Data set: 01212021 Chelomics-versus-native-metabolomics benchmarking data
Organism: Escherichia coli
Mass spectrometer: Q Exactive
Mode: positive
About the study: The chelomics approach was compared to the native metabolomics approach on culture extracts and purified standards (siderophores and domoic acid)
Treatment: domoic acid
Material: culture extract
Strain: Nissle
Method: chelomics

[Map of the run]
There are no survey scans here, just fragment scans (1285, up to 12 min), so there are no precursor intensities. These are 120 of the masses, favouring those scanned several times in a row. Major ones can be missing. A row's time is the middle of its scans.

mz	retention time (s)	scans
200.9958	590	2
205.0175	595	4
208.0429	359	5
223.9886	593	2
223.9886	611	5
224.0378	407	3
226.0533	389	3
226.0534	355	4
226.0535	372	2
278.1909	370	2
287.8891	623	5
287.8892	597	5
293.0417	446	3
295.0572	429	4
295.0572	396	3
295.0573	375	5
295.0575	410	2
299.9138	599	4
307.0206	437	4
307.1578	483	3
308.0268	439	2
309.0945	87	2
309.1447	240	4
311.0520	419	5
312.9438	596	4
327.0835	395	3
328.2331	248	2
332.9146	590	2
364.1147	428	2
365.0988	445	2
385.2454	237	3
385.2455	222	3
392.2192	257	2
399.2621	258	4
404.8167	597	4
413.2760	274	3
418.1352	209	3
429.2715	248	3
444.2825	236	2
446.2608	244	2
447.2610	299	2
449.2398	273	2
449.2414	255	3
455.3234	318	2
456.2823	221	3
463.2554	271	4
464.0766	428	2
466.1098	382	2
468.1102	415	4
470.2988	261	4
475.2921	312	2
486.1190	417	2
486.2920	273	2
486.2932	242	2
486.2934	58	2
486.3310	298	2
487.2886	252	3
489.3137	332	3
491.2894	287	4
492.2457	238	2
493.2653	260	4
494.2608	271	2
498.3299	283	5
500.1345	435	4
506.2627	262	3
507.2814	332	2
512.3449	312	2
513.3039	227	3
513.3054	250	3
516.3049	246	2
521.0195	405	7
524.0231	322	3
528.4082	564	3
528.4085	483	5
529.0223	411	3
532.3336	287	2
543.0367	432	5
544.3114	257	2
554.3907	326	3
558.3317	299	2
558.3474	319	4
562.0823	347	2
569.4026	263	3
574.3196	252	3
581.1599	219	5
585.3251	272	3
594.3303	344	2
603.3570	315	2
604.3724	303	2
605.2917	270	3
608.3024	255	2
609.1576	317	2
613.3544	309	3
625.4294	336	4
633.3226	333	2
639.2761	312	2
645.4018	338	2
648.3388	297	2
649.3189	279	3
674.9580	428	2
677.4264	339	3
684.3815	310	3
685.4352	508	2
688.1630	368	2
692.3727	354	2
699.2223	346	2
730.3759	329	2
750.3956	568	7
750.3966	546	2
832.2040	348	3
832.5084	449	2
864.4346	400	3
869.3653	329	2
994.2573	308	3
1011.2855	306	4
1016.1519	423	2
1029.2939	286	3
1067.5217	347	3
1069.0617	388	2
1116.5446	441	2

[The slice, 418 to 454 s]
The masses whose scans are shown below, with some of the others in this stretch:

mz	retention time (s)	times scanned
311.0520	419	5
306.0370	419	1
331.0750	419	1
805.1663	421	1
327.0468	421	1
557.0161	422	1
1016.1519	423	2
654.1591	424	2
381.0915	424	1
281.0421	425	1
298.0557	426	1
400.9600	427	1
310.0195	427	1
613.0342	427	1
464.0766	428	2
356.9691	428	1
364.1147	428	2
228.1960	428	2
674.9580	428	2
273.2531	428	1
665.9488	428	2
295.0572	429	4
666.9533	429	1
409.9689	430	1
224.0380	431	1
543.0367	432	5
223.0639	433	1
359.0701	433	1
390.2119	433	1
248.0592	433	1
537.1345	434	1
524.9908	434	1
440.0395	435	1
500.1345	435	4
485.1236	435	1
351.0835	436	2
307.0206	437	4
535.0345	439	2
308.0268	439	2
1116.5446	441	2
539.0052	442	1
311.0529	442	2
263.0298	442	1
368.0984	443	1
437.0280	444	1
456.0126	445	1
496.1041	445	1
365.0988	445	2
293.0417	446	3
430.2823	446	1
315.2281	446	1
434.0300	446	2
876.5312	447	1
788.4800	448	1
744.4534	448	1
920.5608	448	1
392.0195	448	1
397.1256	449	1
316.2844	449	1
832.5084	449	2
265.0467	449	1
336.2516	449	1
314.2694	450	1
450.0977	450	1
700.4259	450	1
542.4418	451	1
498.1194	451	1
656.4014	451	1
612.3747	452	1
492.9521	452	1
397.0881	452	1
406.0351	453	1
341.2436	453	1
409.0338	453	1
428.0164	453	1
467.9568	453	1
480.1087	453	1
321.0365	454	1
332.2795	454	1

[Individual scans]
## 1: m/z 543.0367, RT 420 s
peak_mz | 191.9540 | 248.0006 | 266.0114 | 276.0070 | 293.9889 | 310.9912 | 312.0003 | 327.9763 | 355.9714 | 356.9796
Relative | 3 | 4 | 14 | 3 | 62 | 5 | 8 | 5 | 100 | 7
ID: Likely inorganic or metal-containing ion.

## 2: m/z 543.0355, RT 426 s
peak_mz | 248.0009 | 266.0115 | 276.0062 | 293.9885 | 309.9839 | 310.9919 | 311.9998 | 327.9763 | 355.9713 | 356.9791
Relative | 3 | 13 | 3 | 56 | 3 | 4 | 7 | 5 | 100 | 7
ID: Likely inorganic or metal-containing ion.

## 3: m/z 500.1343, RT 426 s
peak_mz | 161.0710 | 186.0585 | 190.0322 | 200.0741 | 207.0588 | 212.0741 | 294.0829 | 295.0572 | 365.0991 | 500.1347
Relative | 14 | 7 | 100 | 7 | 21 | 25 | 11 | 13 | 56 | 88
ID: Likely formula C21H29N3O5S3 ([M+H]+, ion C21H30N3O5S3+).
Fragment ions:
  m/z 161.0710 C9H9N2O+
  m/z 186.0585 C8H12NO2S+
  m/z 190.0322 C10H8NOS+
  m/z 200.0741 C9H14NO2S+
  m/z 207.0588 C10H11N2OS+
  m/z 212.0741 C10H14NO2S+
  m/z 294.0829 C11H20NO4S2+
  m/z 295.0572 C13H15N2O2S2+
  m/z 365.0991 C17H21N2O3S2+
  m/z 500.1347 precursor

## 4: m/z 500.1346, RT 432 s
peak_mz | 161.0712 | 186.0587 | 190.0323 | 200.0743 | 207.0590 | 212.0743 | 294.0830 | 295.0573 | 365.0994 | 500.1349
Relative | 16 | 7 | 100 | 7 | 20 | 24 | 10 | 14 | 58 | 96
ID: Likely formula C21H29N3O5S3 ([M+H]+, ion C21H30N3O5S3+).
Fragment ions:
  m/z 161.0712 C9H9N2O+
  m/z 186.0587 C8H12NO2S+
  m/z 190.0323 C10H8NOS+
  m/z 200.0743 C9H14NO2S+
  m/z 207.0590 C10H11N2OS+
  m/z 212.0743 C10H14NO2S+
  m/z 294.0830 C11H20NO4S2+
  m/z 295.0573 C13H15N2O2S2+
  m/z 365.0994 C17H21N2O3S2+
  m/z 500.1349 precursor

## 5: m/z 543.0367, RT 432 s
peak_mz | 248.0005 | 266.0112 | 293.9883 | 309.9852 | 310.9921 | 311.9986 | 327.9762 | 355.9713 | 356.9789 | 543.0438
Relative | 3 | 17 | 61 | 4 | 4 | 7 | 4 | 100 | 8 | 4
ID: Likely inorganic or metal-containing ion.

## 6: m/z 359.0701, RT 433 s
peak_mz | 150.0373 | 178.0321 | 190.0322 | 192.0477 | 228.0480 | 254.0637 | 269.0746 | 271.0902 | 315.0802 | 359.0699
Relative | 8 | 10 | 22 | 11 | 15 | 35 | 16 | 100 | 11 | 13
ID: Losses from the precursor: CO2 to 315.0802. Candidate ion formulas, none certain: C17H15N2O5S+ 0.68. If right, neutral C17H14N2O5S, [M+H]+. Assuming C17H15N2O5S+: assigned ions: 315.0802 C16H15N2O3S+, 271.0902 C15H15N2OS+, 269.0746 C15H13N2OS+, 254.0637 C15H12NOS+, 228.0480 C13H10NOS+, 192.0477 C10H10NOS+, 190.0322 C10H8NOS+, 178.0321 C9H8NOS+, 150.0373 C8H8NS+.

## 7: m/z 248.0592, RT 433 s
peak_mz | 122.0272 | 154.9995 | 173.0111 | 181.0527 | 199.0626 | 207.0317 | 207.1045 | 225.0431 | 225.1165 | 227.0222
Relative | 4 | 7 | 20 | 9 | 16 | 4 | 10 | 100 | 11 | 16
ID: Likely siloxane background ion.

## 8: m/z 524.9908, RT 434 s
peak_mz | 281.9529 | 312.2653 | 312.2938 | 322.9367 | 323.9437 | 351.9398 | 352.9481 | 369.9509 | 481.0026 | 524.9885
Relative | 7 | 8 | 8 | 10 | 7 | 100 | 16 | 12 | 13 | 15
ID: Likely inorganic or metal-containing ion.

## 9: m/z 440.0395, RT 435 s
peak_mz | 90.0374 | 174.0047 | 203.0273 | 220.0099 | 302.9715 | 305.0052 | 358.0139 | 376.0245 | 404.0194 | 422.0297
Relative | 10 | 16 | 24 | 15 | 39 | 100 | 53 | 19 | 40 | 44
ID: Tentative composition C17H18N3O5S3+.
Fragment ions:
  m/z 90.0374 C3H8NS+
  m/z 174.0047 C6H8NOS2+
  m/z 203.0273 C10H7N2OS+
  m/z 220.0099 C7H10NO3S2+
  m/z 302.9715 C13H7N2OS3+
  m/z 305.0052 C13H9N2O3S2+
  m/z 358.0139 C16H12N3OS3+
  m/z 376.0245 C16H14N3O2S3+ (loss of CH2O2 + H2O)
  m/z 404.0194 C17H14N3O3S3+ (loss of 2 H2O)
  m/z 422.0297 C17H16N3O4S3+ (loss of H2O)

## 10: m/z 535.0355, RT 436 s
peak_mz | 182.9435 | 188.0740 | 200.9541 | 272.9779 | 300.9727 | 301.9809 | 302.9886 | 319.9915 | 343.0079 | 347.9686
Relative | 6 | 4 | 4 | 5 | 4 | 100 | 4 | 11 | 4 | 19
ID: Likely inorganic or metal-containing ion.

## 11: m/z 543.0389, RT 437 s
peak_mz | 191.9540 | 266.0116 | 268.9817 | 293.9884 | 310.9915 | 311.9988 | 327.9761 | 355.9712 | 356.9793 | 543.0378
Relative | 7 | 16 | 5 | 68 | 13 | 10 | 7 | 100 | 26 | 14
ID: Likely inorganic or metal-containing ion.

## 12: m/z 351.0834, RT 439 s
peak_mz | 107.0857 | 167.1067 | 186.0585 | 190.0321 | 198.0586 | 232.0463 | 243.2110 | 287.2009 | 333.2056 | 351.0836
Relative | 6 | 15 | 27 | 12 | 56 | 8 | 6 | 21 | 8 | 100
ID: Likely formula C16H18N2O3S2 ([M+H]+, ion C16H19N2O3S2+).
Fragment ions:
  m/z 107.0857 C8H11+
  m/z 167.1067 C10H15O2+
  m/z 186.0585 C8H12NO2S+
  m/z 190.0321 C10H8NOS+
  m/z 198.0586 C9H12NO2S+
  m/z 232.0463 C9H14NO2S2+
  m/z 351.0836 precursor

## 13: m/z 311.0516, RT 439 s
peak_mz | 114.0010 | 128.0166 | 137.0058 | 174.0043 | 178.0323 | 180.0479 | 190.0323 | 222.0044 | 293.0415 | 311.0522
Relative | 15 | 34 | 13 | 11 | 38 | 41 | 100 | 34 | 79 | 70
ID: Tentatively O=C(O)C1CSC(C2CSC(c3ccccc3O)=N2)N1 (C13H14N2O3S2, [M+H]+).
Fragment ions:
  m/z 114.0010 C4H4NOS+
  m/z 128.0166 C5H6NOS+
  m/z 137.0058 C7H5OS+
  m/z 174.0043 C6H8NOS2+
  m/z 178.0323 C9H8NOS+
  m/z 180.0479 C9H10NOS+
  m/z 190.0323 C10H8NOS+
  m/z 222.0044 C10H8NOS2+ (loss of C3H7NO2)
  m/z 293.0415 C13H13N2O2S2+ (loss of H2O)
  m/z 311.0522 precursor
Chance of each structure for C13H14N2O3S2 [M+H]+:
  O=C(O)C1CSC(C2CSC(c3ccccc3O)=N2)N1: 69%
  other: 31%

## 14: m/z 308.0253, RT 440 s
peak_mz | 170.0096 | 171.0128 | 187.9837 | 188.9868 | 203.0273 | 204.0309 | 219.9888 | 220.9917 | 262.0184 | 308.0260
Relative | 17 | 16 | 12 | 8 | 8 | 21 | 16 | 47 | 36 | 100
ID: Tentative composition C13H11N2O3S2+. The selected precursor is its M+1 isotope peak.

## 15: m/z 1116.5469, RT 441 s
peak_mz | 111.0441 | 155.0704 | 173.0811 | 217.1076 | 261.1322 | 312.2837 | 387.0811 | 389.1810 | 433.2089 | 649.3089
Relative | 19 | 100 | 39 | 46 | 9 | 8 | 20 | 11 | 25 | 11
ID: Tentative composition C50H86NO26+.
Fragment ions:
  m/z 111.0441 C6H7O2+
  m/z 155.0704 C8H11O3+
  m/z 173.0811 C8H13O4+
  m/z 217.1076 C10H17O5+
  m/z 261.1322 C12H21O6+
  m/z 389.1810 C18H29O9+
  m/z 433.2089 C20H33O10+
  m/z 649.3089 C30H49O15+

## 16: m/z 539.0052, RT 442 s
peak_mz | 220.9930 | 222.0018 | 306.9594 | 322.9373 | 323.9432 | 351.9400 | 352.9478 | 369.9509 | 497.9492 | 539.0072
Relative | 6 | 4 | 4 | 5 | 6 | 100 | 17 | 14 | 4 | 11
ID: Likely inorganic or metal-containing ion.

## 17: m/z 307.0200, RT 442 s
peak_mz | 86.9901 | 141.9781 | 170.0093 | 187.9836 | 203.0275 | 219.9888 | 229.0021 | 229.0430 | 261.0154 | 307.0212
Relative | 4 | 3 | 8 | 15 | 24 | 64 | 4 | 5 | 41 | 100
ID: Tentatively O=C(O)C1CSC(c2csc(-c3ccccc3O)n2)=N1 (C13H10N2O3S2, [M+H]+). Class: Carboxylic acids and derivatives.
Fragment ions:
  m/z 86.9901 C3H3OS+
  m/z 141.9781 C5H4NS2+
  m/z 170.0093 C7H8NS2+
  m/z 187.9836 C6H6NO2S2+
  m/z 203.0275 C10H7N2OS+
  m/z 219.9888 C10H6NOS2+ (loss of C3H5NO2)
  m/z 229.0430 C12H9N2OS+ (loss of CH2O2S)
  m/z 261.0154 C12H9N2OS2+ (loss of CH2O2)
  m/z 307.0212 precursor
Chance of each structure for C13H10N2O3S2 [M+H]+:
  O=C(O)C1CSC(c2csc(-c3ccccc3O)n2)=N1: 53%
  C=COc1ccc2nc(C3=NC(C(=O)O)CS3)sc2c1: 6%
  O=C(O)C1CSC(C=Cc2nc3ccc(O)cc3s2)=N1: 3%
  other: 38%

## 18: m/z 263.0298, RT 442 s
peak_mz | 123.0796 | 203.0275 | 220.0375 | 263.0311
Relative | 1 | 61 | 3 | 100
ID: Candidate ion formulas, none certain: C8H11ClF3O4+ 0.85; C12H11N2OS2+ 0.15. If right, neutral C8H10ClF3O4, [M+H]+.

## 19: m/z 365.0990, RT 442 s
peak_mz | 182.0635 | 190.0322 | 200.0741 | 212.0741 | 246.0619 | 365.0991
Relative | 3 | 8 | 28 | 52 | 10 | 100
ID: Tentative composition C17H21N2O3S2+.
Fragment ions:
  m/z 182.0635 C9H12NOS+
  m/z 190.0322 C10H8NOS+
  m/z 200.0741 C9H14NO2S+
  m/z 212.0741 C10H14NO2S+
  m/z 246.0619 C10H16NO2S2+
  m/z 365.0991 precursor

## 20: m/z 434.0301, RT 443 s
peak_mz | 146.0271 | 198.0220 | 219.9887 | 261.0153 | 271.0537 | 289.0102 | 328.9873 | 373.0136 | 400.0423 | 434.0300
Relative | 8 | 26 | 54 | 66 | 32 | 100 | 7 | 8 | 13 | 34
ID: Likely formula C18H15N3O4S3 ([M+H]+, ion C18H16N3O4S3+).
Fragment ions:
  m/z 146.0271 C5H8NO2S+
  m/z 198.0220 C8H8NO3S+
  m/z 219.9887 C10H6NOS2+
  m/z 261.0153 C12H9N2OS2+
  m/z 271.0537 C14H11N2O2S+
  m/z 289.0102 C13H9N2O2S2+
  m/z 328.9873 C15H9N2OS3+
  m/z 373.0136 C17H13N2O2S3+ (loss of CH3NO2)
  m/z 400.0423 C18H14N3O4S2+ (loss of H2S)
  m/z 434.0300 precursor
Chance of each structure for C18H15N3O4S3 [M+H]+:
  O=C(O)C1CSC(CC(=O)C2CSC(c3csc(-c4ccccc4O)n3)=N2)=N1 (in silico): 16%
  other: 84%

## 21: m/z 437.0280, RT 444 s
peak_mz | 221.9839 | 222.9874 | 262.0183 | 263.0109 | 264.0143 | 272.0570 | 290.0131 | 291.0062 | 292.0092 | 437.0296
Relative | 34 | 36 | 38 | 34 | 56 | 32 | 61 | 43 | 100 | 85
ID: Probably not a sample metabolite as such: iron adduct ion, FeC17H16N3O6Na+.

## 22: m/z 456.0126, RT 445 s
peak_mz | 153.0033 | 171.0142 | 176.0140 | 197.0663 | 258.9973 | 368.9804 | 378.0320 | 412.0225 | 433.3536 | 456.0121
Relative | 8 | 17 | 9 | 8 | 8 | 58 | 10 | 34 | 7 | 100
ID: Comes out with scan 20, and together they fit one molecule, C18H15N3O4S3, as [M+H]+ there and [M+Na]+ here. That would make the ion C18H15N3NaO4S3+.
Fragment ions:
  m/z 368.9804 C15H10N2NaO2S3+ (loss of C3H5NO2)
  m/z 412.0225 C17H15N3NaO2S3+ (loss of CO2)
  m/z 456.0121 precursor

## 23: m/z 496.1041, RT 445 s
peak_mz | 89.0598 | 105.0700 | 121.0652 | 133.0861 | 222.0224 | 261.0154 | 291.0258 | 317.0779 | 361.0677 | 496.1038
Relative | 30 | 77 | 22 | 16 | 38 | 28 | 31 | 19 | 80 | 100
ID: Tentative composition C21H26N3O5S3+.
Fragment ions:
  m/z 105.0700 C8H9+
  m/z 121.0652 C8H9O+
  m/z 222.0224 C10H8NO3S+
  m/z 261.0154 C12H9N2OS2+
  m/z 291.0258 C13H11N2O2S2+
  m/z 317.0779 C16H17N2OS2+
  m/z 361.0677 C17H17N2O3S2+
  m/z 496.1038 precursor

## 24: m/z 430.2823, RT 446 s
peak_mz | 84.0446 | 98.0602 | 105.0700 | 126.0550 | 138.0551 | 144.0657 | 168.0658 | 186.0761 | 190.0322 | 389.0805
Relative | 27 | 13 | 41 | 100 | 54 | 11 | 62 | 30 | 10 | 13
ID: Ion formula C22H40NO7+; adduct and structure open. Class: Organooxygen compounds.
Fragment ions:
  m/z 84.0446 C4H6NO+
  m/z 98.0602 C5H8NO+
  m/z 105.0700 C8H9+
  m/z 126.0550 C6H8NO2+
  m/z 138.0551 C7H8NO2+
  m/z 144.0657 C6H10NO3+
  m/z 168.0658 C8H10NO3+
  m/z 186.0761 C8H12NO4+
Chance of each structure for C22H41NO8 [M+H-H2O]+:
  CCCCCCCCCCCC(O)CC(=O)OC1C(O)C(CO)OC(O)C1NC(C)=O: 9%
  other: 91%

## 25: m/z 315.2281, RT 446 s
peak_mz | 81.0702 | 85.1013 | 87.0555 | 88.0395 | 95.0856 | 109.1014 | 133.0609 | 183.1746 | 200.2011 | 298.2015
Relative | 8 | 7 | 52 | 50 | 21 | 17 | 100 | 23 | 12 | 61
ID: Likely formula C16H30N2O4 ([M+H]+, ion C16H31N2O4+). Class: Carboxylic acids and derivatives.
Fragment ions:
  m/z 81.0702 C6H9+
  m/z 85.1013 C6H13+
  m/z 87.0555 C3H7N2O+
  m/z 88.0395 C3H6NO2+
  m/z 95.0856 C7H11+
  m/z 109.1014 C8H13+
  m/z 133.0609 C4H9N2O3+
  m/z 183.1746 C12H23O+
  m/z 200.2011 C12H26NO+
  m/z 298.2015 C16H28NO4+ (loss of NH3)

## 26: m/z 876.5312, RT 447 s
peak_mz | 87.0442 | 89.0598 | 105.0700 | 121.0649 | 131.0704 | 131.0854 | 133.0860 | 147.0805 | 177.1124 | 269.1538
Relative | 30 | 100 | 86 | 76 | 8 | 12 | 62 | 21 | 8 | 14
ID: Likely formula C44H74O16 ([M+NH4]+, ion C44H78NO16+).
Fragment ions:
  m/z 87.0442 C4H7O2+
  m/z 89.0598 C4H9O2+
  m/z 105.0700 C8H9+
  m/z 121.0649 C8H9O+
  m/z 131.0704 C6H11O3+
  m/z 131.0854 C10H11+
  m/z 133.0860 C6H13O3+
  m/z 147.0805 C10H11O+
  m/z 177.1124 C8H17O4+
  m/z 269.1538 C18H21O2+

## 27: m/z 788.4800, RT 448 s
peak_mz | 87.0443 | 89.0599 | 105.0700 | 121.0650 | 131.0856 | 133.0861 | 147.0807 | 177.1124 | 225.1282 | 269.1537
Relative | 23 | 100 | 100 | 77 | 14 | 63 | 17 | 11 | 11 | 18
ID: Likely formula C40H66O14 ([M+NH4]+, ion C40H70NO14+).
Fragment ions:
  m/z 87.0443 C4H7O2+
  m/z 89.0599 C4H9O2+
  m/z 105.0700 C8H9+
  m/z 121.0650 C8H9O+
  m/z 131.0856 C10H11+
  m/z 133.0861 C6H13O3+
  m/z 147.0807 C10H11O+
  m/z 177.1124 C8H17O4+
  m/z 225.1282 C16H17O+
  m/z 269.1537 C18H21O2+

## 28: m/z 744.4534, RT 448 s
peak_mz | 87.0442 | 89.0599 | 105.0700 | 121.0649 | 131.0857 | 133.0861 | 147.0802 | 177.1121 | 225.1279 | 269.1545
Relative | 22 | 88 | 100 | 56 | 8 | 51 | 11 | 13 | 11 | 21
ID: Likely formula C38H62O13 ([M+NH4]+, ion C38H66NO13+).
Fragment ions:
  m/z 87.0442 C4H7O2+
  m/z 89.0599 C4H9O2+
  m/z 105.0700 C8H9+
  m/z 121.0649 C8H9O+
  m/z 131.0857 C10H11+
  m/z 133.0861 C6H13O3+
  m/z 147.0802 C10H11O+
  m/z 177.1121 C8H17O4+
  m/z 225.1279 C16H17O+
  m/z 269.1545 C18H21O2+

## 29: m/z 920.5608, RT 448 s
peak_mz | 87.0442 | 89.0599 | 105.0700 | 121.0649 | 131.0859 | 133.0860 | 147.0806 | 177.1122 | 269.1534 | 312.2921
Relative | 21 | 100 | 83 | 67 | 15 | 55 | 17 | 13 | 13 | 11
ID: Likely formula C46H78O17 ([M+NH4]+, ion C46H82NO17+).
Fragment ions:
  m/z 87.0442 C4H7O2+
  m/z 89.0599 C4H9O2+
  m/z 105.0700 C8H9+
  m/z 121.0649 C8H9O+
  m/z 131.0859 C10H11+
  m/z 133.0860 C6H13O3+
  m/z 147.0806 C10H11O+
  m/z 177.1122 C8H17O4+
  m/z 269.1534 C18H21O2+

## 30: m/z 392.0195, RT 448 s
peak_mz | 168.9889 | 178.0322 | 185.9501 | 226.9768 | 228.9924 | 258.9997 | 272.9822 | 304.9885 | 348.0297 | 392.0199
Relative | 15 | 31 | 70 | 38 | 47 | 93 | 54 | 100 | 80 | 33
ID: Tentative composition C16H14N3O3S3+.
Fragment ions:
  m/z 168.9889 C6H5N2S2+
  m/z 178.0322 C9H8NOS+
  m/z 226.9768 C8H7N2S3+
  m/z 228.9924 C8H9N2S3+
  m/z 258.9997 C12H7N2OS2+
  m/z 272.9822 C9H9N2O2S3+
  m/z 304.9885 C13H9N2OS3+ (loss of C3H5NO2)
  m/z 348.0297 C15H14N3OS3+ (loss of CO2)
  m/z 392.0199 precursor
Chance of each structure for C16H13N3O3S3 [M+H]+:
  O=C(O)C1CSC(c2csc(C3CSC(c4ccccc4O)=N3)n2)=N1 (in silico): 18%
  other: 82%

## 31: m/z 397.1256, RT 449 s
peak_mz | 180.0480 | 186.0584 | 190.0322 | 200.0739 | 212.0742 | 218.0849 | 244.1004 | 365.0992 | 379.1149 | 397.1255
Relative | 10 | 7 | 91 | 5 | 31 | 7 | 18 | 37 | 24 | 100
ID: Likely formula C18H24N2O4S2 ([M+H]+, ion C18H25N2O4S2+).
Fragment ions:
  m/z 180.0480 C9H10NOS+
  m/z 186.0584 C8H12NO2S+
  m/z 190.0322 C10H8NOS+
  m/z 200.0739 C9H14NO2S+
  m/z 212.0742 C10H14NO2S+
  m/z 218.0849 C9H16NO3S+
  m/z 244.1004 C11H18NO3S+
  m/z 365.0992 C17H21N2O3S2+ (loss of CH4O)
  m/z 379.1149 C18H23N2O3S2+ (loss of H2O)
  m/z 397.1255 precursor
Chance of each structure for C18H24N2O4S2 [M+H]+:
  COC(=O)C(C)(C)C(O)C1CSC(C2CSC(c3ccccc3O)=N2)N1 (in silico): 6%
  COC(=O)C(C)CC(O)C1CSC(C2CSC(c3ccccc3O)=N2)N1 (in silico): 5%
  COC(=O)CCCC(O)C1CSC(C2CSC(c3ccccc3O)=N2)N1 (in silico): 3%
  other: 86%

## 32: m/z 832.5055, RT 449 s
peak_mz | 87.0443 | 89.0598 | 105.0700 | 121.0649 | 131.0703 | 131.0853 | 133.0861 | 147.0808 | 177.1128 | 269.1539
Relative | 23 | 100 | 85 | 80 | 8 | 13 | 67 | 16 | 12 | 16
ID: Likely formula C42H70O15 ([M+NH4]+, ion C42H74NO15+).
Fragment ions:
  m/z 87.0443 C4H7O2+
  m/z 89.0598 C4H9O2+
  m/z 105.0700 C8H9+
  m/z 121.0649 C8H9O+
  m/z 131.0703 C6H11O3+
  m/z 131.0853 C10H11+
  m/z 133.0861 C6H13O3+
  m/z 147.0808 C10H11O+
  m/z 177.1128 C8H17O4+
  m/z 269.1539 C18H21O2+

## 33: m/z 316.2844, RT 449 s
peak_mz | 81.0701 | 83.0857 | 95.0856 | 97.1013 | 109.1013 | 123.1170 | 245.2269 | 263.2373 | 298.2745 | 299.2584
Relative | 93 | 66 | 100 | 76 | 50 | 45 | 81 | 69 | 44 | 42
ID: Ion formula C18H38NO3+; adduct and structure open.
Fragment ions:
  m/z 81.0701 C6H9+
  m/z 83.0857 C6H11+
  m/z 95.0856 C7H11+
  m/z 97.1013 C7H13+
  m/z 109.1013 C8H13+
  m/z 123.1170 C9H15+
  m/z 245.2269 C18H29+
  m/z 263.2373 C18H31O+ (loss of 2 H2O + NH3)
  m/z 298.2745 C18H36NO2+ (loss of H2O)
  m/z 299.2584 C18H35O3+ (loss of NH3)

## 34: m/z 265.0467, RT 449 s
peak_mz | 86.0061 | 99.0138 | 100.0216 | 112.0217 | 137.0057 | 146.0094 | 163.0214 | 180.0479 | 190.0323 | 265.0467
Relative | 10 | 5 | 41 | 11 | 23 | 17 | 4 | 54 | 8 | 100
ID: Likely formula C12H12N2OS2 ([M+H]+, ion C12H13N2OS2+). Class: Phenols.
Fragment ions:
  m/z 86.0061 C3H4NS+
  m/z 100.0216 C4H6NS+
  m/z 112.0217 C5H6NS+
  m/z 137.0057 C7H5OS+
  m/z 146.0094 C5H8NS2+
  m/z 163.0214 C9H7OS+
  m/z 180.0479 C9H10NOS+ (loss of C3H3NS)
  m/z 190.0323 C10H8NOS+ (loss of C2H5NS)
  m/z 265.0467 precursor
Chance of each structure for C12H12N2OS2 [M+H]+:
  Oc1ccccc1C1=NC(C2N=CCS2)CS1 (in silico): 15%
  other: 85%

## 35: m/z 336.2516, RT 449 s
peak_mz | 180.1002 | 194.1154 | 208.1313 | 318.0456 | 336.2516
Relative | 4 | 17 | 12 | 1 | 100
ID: Tentative composition C18H35NNaO3+. A better scan would help confirm this.
Fragment ions:
  m/z 180.1002 C8H15NNaO2+
  m/z 194.1154 C9H17NNaO2+
  m/z 208.1313 C10H19NNaO2+
  m/z 336.2516 precursor
Chance of each structure for C18H35NO3 [M+Na]+:
  N-palmitoylglycine, CCCCCCCCCCCCCCCC(=O)NCC(=O)O: 22%
  other: 78%

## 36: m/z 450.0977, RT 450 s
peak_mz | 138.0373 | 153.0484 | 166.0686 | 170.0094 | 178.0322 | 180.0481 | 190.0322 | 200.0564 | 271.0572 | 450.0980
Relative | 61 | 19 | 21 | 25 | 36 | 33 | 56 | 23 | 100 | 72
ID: Tentative composition C20H24N3O3S3+.
Fragment ions:
  m/z 138.0373 C7H8NS+
  m/z 153.0484 C7H9N2S+
  m/z 166.0686 C9H12NS+
  m/z 170.0094 C7H8NS2+
  m/z 178.0322 C9H8NOS+
  m/z 180.0481 C9H10NOS+
  m/z 190.0322 C10H8NOS+
  m/z 200.0564 C9H14NS2+
  m/z 450.0980 precursor

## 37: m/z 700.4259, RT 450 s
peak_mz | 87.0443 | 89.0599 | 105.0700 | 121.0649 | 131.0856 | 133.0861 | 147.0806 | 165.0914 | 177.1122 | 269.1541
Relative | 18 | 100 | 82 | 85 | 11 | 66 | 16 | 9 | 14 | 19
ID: Likely formula C36H58O12 ([M+NH4]+, ion C36H62NO12+).
Fragment ions:
  m/z 87.0443 C4H7O2+
  m/z 89.0599 C4H9O2+
  m/z 105.0700 C8H9+
  m/z 121.0649 C8H9O+
  m/z 131.0856 C10H11+
  m/z 133.0861 C6H13O3+
  m/z 147.0806 C10H11O+
  m/z 165.0914 C10H13O2+
  m/z 177.1122 C8H17O4+
  m/z 269.1541 C18H21O2+

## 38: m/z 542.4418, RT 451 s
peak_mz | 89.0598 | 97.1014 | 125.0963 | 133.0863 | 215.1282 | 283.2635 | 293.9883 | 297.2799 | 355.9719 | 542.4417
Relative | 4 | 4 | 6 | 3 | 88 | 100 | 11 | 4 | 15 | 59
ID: Tentative composition C31H60NO6+.
Fragment ions:
  m/z 97.1014 C7H13+
  m/z 125.0963 C8H13O+
  m/z 215.1282 C11H19O4+
  m/z 283.2635 C18H35O2+
  m/z 542.4417 precursor
Chance of each structure for C31H60NO6 [M]+:
  CCCCCCCCCCCCCCCC(=O)OCC[N+](C)(C)CCOC(=O)CCCCCCCC(=O)O (in silico): 15%
  other: 85%

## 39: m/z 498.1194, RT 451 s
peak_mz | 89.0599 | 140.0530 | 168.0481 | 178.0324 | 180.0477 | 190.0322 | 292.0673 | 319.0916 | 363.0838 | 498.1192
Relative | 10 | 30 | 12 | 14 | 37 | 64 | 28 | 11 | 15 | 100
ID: Tentative composition C21H28N3O5S3+.
Fragment ions:
  m/z 140.0530 C7H10NS+
  m/z 168.0481 C8H10NOS+
  m/z 178.0324 C9H8NOS+
  m/z 180.0477 C9H10NOS+
  m/z 190.0322 C10H8NOS+
  m/z 292.0673 C11H18NO4S2+
  m/z 319.0916 C19H15N2OS+
  m/z 363.0838 C17H19N2O3S2+
  m/z 498.1192 precursor

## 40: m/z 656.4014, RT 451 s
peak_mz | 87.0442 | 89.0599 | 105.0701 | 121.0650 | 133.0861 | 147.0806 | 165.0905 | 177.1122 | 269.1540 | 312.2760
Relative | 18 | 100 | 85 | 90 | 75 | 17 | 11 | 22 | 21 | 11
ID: Likely formula C34H54O11 ([M+NH4]+, ion C34H58NO11+).
Fragment ions:
  m/z 87.0442 C4H7O2+
  m/z 89.0599 C4H9O2+
  m/z 105.0701 C8H9+
  m/z 121.0650 C8H9O+
  m/z 133.0861 C6H13O3+
  m/z 147.0806 C10H11O+
  m/z 165.0905 C10H13O2+
  m/z 177.1122 C8H17O4+
  m/z 269.1540 C18H21O2+
Chance of each structure for C34H54O11 [M+NH4]+:
  CC(c1ccccc1)c1ccc(OCCOCCOCCOCCOCCOCCOCCOCCOCCOCCO)cc1 (in silico): 8%
  CC(c1ccccc1)c1ccccc1OCCOCCOCCOCCOCCOCCOCCOCCOCCOCCO (in silico): 3%
  other: 89%

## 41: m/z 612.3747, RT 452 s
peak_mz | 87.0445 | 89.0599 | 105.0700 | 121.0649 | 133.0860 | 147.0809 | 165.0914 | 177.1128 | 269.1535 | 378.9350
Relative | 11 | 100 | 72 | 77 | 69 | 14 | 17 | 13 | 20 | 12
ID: Likely formula C32H50O10 ([M+NH4]+, ion C32H54NO10+).
Fragment ions:
  m/z 87.0445 C4H7O2+
  m/z 89.0599 C4H9O2+
  m/z 105.0700 C8H9+
  m/z 121.0649 C8H9O+
  m/z 133.0860 C6H13O3+
  m/z 147.0809 C10H11O+
  m/z 165.0914 C10H13O2+
  m/z 177.1128 C8H17O4+
  m/z 269.1535 C18H21O2+
Chance of each structure for C32H50O10 [M+NH4]+:
  CC(c1ccccc1)c1ccc(OCCOCCOCCOCCOCCOCCOCCOCCOCCO)cc1 (in silico): 9%
  OCCOCCOCCOCCOCCOCCOCCOCCOCCOc1ccccc1CCc1ccccc1 (in silico): 3%
  other: 88%

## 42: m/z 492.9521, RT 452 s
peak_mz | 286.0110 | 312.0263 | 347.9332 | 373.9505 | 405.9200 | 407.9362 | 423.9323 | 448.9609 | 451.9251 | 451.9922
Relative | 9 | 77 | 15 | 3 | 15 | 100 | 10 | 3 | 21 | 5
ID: Likely inorganic or metal-containing ion.

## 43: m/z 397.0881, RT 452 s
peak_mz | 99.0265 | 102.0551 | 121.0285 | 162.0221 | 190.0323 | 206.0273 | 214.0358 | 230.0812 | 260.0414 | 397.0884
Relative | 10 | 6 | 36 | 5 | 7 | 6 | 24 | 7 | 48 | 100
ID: Fragments with one fitting formula: 102.0551 C4H8NO2+. Candidate ion formulas, none certain: C17H21N2O5S2+ 0.15.

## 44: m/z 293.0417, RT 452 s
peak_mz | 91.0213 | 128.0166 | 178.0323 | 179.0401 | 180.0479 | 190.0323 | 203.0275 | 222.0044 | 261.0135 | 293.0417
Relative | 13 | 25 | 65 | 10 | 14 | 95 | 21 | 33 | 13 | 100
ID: This mass peaks at the same time as that of scan 13, and the two masses fit one molecule, C13H14N2O3S2, as [M+H]+ there and [M+H-H2O]+ here. That would make the ion C13H13N2O2S2+.
Fragment ions:
  m/z 91.0213 C3H7OS+
  m/z 128.0166 C5H6NOS+
  m/z 178.0323 C9H8NOS+
  m/z 179.0401 C9H9NOS+•
  m/z 180.0479 C9H10NOS+
  m/z 190.0323 C10H8NOS+
  m/z 203.0275 C10H7N2OS+ (loss of C3H6OS)
  m/z 222.0044 C10H8NOS2+ (loss of C3H5NO)
  m/z 293.0417 precursor
Chance of each structure for C13H12N2O2S2 [M+H]+:
  O=CC1=CSC(C2CSC(c3ccccc3O)=N2)N1 (in silico): 15%
  other: 85%

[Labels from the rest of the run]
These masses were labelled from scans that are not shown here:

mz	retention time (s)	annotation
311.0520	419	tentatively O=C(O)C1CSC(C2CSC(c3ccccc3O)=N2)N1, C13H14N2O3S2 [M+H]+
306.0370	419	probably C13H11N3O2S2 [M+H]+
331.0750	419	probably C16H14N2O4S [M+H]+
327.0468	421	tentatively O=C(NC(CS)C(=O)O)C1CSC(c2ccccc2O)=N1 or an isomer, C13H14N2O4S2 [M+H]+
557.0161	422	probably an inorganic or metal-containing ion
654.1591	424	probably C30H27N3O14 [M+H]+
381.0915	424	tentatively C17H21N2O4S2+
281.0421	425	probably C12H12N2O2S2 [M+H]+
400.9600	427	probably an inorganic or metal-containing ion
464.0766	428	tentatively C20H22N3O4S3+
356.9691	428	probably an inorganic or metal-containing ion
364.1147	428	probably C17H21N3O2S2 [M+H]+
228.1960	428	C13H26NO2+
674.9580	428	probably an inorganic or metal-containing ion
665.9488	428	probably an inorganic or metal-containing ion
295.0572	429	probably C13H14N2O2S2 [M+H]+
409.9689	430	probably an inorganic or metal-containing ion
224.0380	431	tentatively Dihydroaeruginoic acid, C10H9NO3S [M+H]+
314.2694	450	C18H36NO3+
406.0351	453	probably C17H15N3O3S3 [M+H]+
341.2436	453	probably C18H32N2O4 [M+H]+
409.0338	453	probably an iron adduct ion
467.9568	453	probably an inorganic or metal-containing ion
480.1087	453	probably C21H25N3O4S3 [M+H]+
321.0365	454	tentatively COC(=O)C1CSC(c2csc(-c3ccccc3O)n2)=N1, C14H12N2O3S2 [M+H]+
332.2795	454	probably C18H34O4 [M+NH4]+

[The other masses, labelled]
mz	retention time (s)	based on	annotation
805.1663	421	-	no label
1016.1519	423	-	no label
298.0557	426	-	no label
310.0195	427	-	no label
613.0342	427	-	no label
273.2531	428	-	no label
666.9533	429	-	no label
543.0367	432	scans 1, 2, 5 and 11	probably an inorganic or metal-containing ion
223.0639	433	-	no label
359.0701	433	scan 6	no label
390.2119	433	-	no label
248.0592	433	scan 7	probably a siloxane background ion
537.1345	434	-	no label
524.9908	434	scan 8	probably an inorganic or metal-containing ion
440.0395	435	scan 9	tentatively C17H18N3O5S3+
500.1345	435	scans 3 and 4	probably C21H29N3O5S3 [M+H]+
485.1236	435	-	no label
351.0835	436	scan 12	probably C16H18N2O3S2 [M+H]+
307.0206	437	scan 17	tentatively O=C(O)C1CSC(c2csc(-c3ccccc3O)n2)=N1, C13H10N2O3S2 [M+H]+
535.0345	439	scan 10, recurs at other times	probably an inorganic or metal-containing ion (perhaps background, or a peak's tail)
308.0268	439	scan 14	perhaps an isotope peak of C13H11N2O3S2+
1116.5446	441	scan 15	tentatively C50H86NO26+
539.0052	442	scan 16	probably an inorganic or metal-containing ion
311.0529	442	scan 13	tentatively O=C(O)C1CSC(C2CSC(c3ccccc3O)=N2)N1, C13H14N2O3S2 [M+H]+
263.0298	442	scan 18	no label
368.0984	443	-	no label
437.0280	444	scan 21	probably an iron adduct ion
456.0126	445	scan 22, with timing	probably [M+Na]+ of the molecule that gives 434.0300 (C18H15N3O4S3)
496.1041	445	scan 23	tentatively C21H26N3O5S3+
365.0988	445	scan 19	tentatively C17H21N2O3S2+
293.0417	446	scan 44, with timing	probably [M+H-H2O]+ of the molecule that gives 311.0529 (tentatively O=C(O)C1CSC(C2CSC(c3ccccc3O)=N2)N1)
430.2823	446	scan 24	C22H40NO7+
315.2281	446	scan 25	probably C16H30N2O4 [M+H]+
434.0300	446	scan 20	probably C18H15N3O4S3 [M+H]+
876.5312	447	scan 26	probably C44H74O16 [M+NH4]+
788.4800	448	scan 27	probably C40H66O14 [M+NH4]+, in a PEG-type series, so probably a contaminant
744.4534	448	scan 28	probably C38H62O13 [M+NH4]+, in a PEG-type series, so probably a contaminant
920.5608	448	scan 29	probably C46H78O17 [M+NH4]+
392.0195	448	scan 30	tentatively C16H14N3O3S3+
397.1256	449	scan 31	probably C18H24N2O4S2 [M+H]+
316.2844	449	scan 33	C18H38NO3+
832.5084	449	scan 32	probably C42H70O15 [M+NH4]+, in a PEG-type series, so probably a contaminant
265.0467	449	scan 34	probably C12H12N2OS2 [M+H]+
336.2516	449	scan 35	tentatively C18H35NNaO3+
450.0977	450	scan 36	tentatively C20H24N3O3S3+
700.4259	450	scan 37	probably C36H58O12 [M+NH4]+, in a PEG-type series, so probably a contaminant
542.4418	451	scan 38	tentatively C31H60NO6+
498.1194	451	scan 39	tentatively C21H28N3O5S3+
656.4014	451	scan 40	probably C34H54O11 [M+NH4]+, in a PEG-type series, so probably a contaminant
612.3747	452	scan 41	probably C32H50O10 [M+NH4]+, in a PEG-type series, so probably a contaminant
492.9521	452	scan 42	probably an inorganic or metal-containing ion
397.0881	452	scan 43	no label
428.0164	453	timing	probably [M+Na]+ of the molecule that gives 406.0351 (C17H15N3O3S3)

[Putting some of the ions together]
- At 442 s, 2 masses probably come from one molecule, tentatively O=C(O)C1CSC(C2CSC(c3ccccc3O)=N2)N1 (C13H14N2O3S2): 311.0529 [M+H]+ and 293.0417 [M+H-H2O]+.
- At 446 s, 2 masses probably come from one molecule, C18H15N3O4S3: 434.0300 [M+H]+ and 456.0126 [M+Na]+.
- At 453 s, 2 masses probably come from one molecule, C17H15N3O3S3: 406.0351 [M+H]+ and 428.0164 [M+Na]+.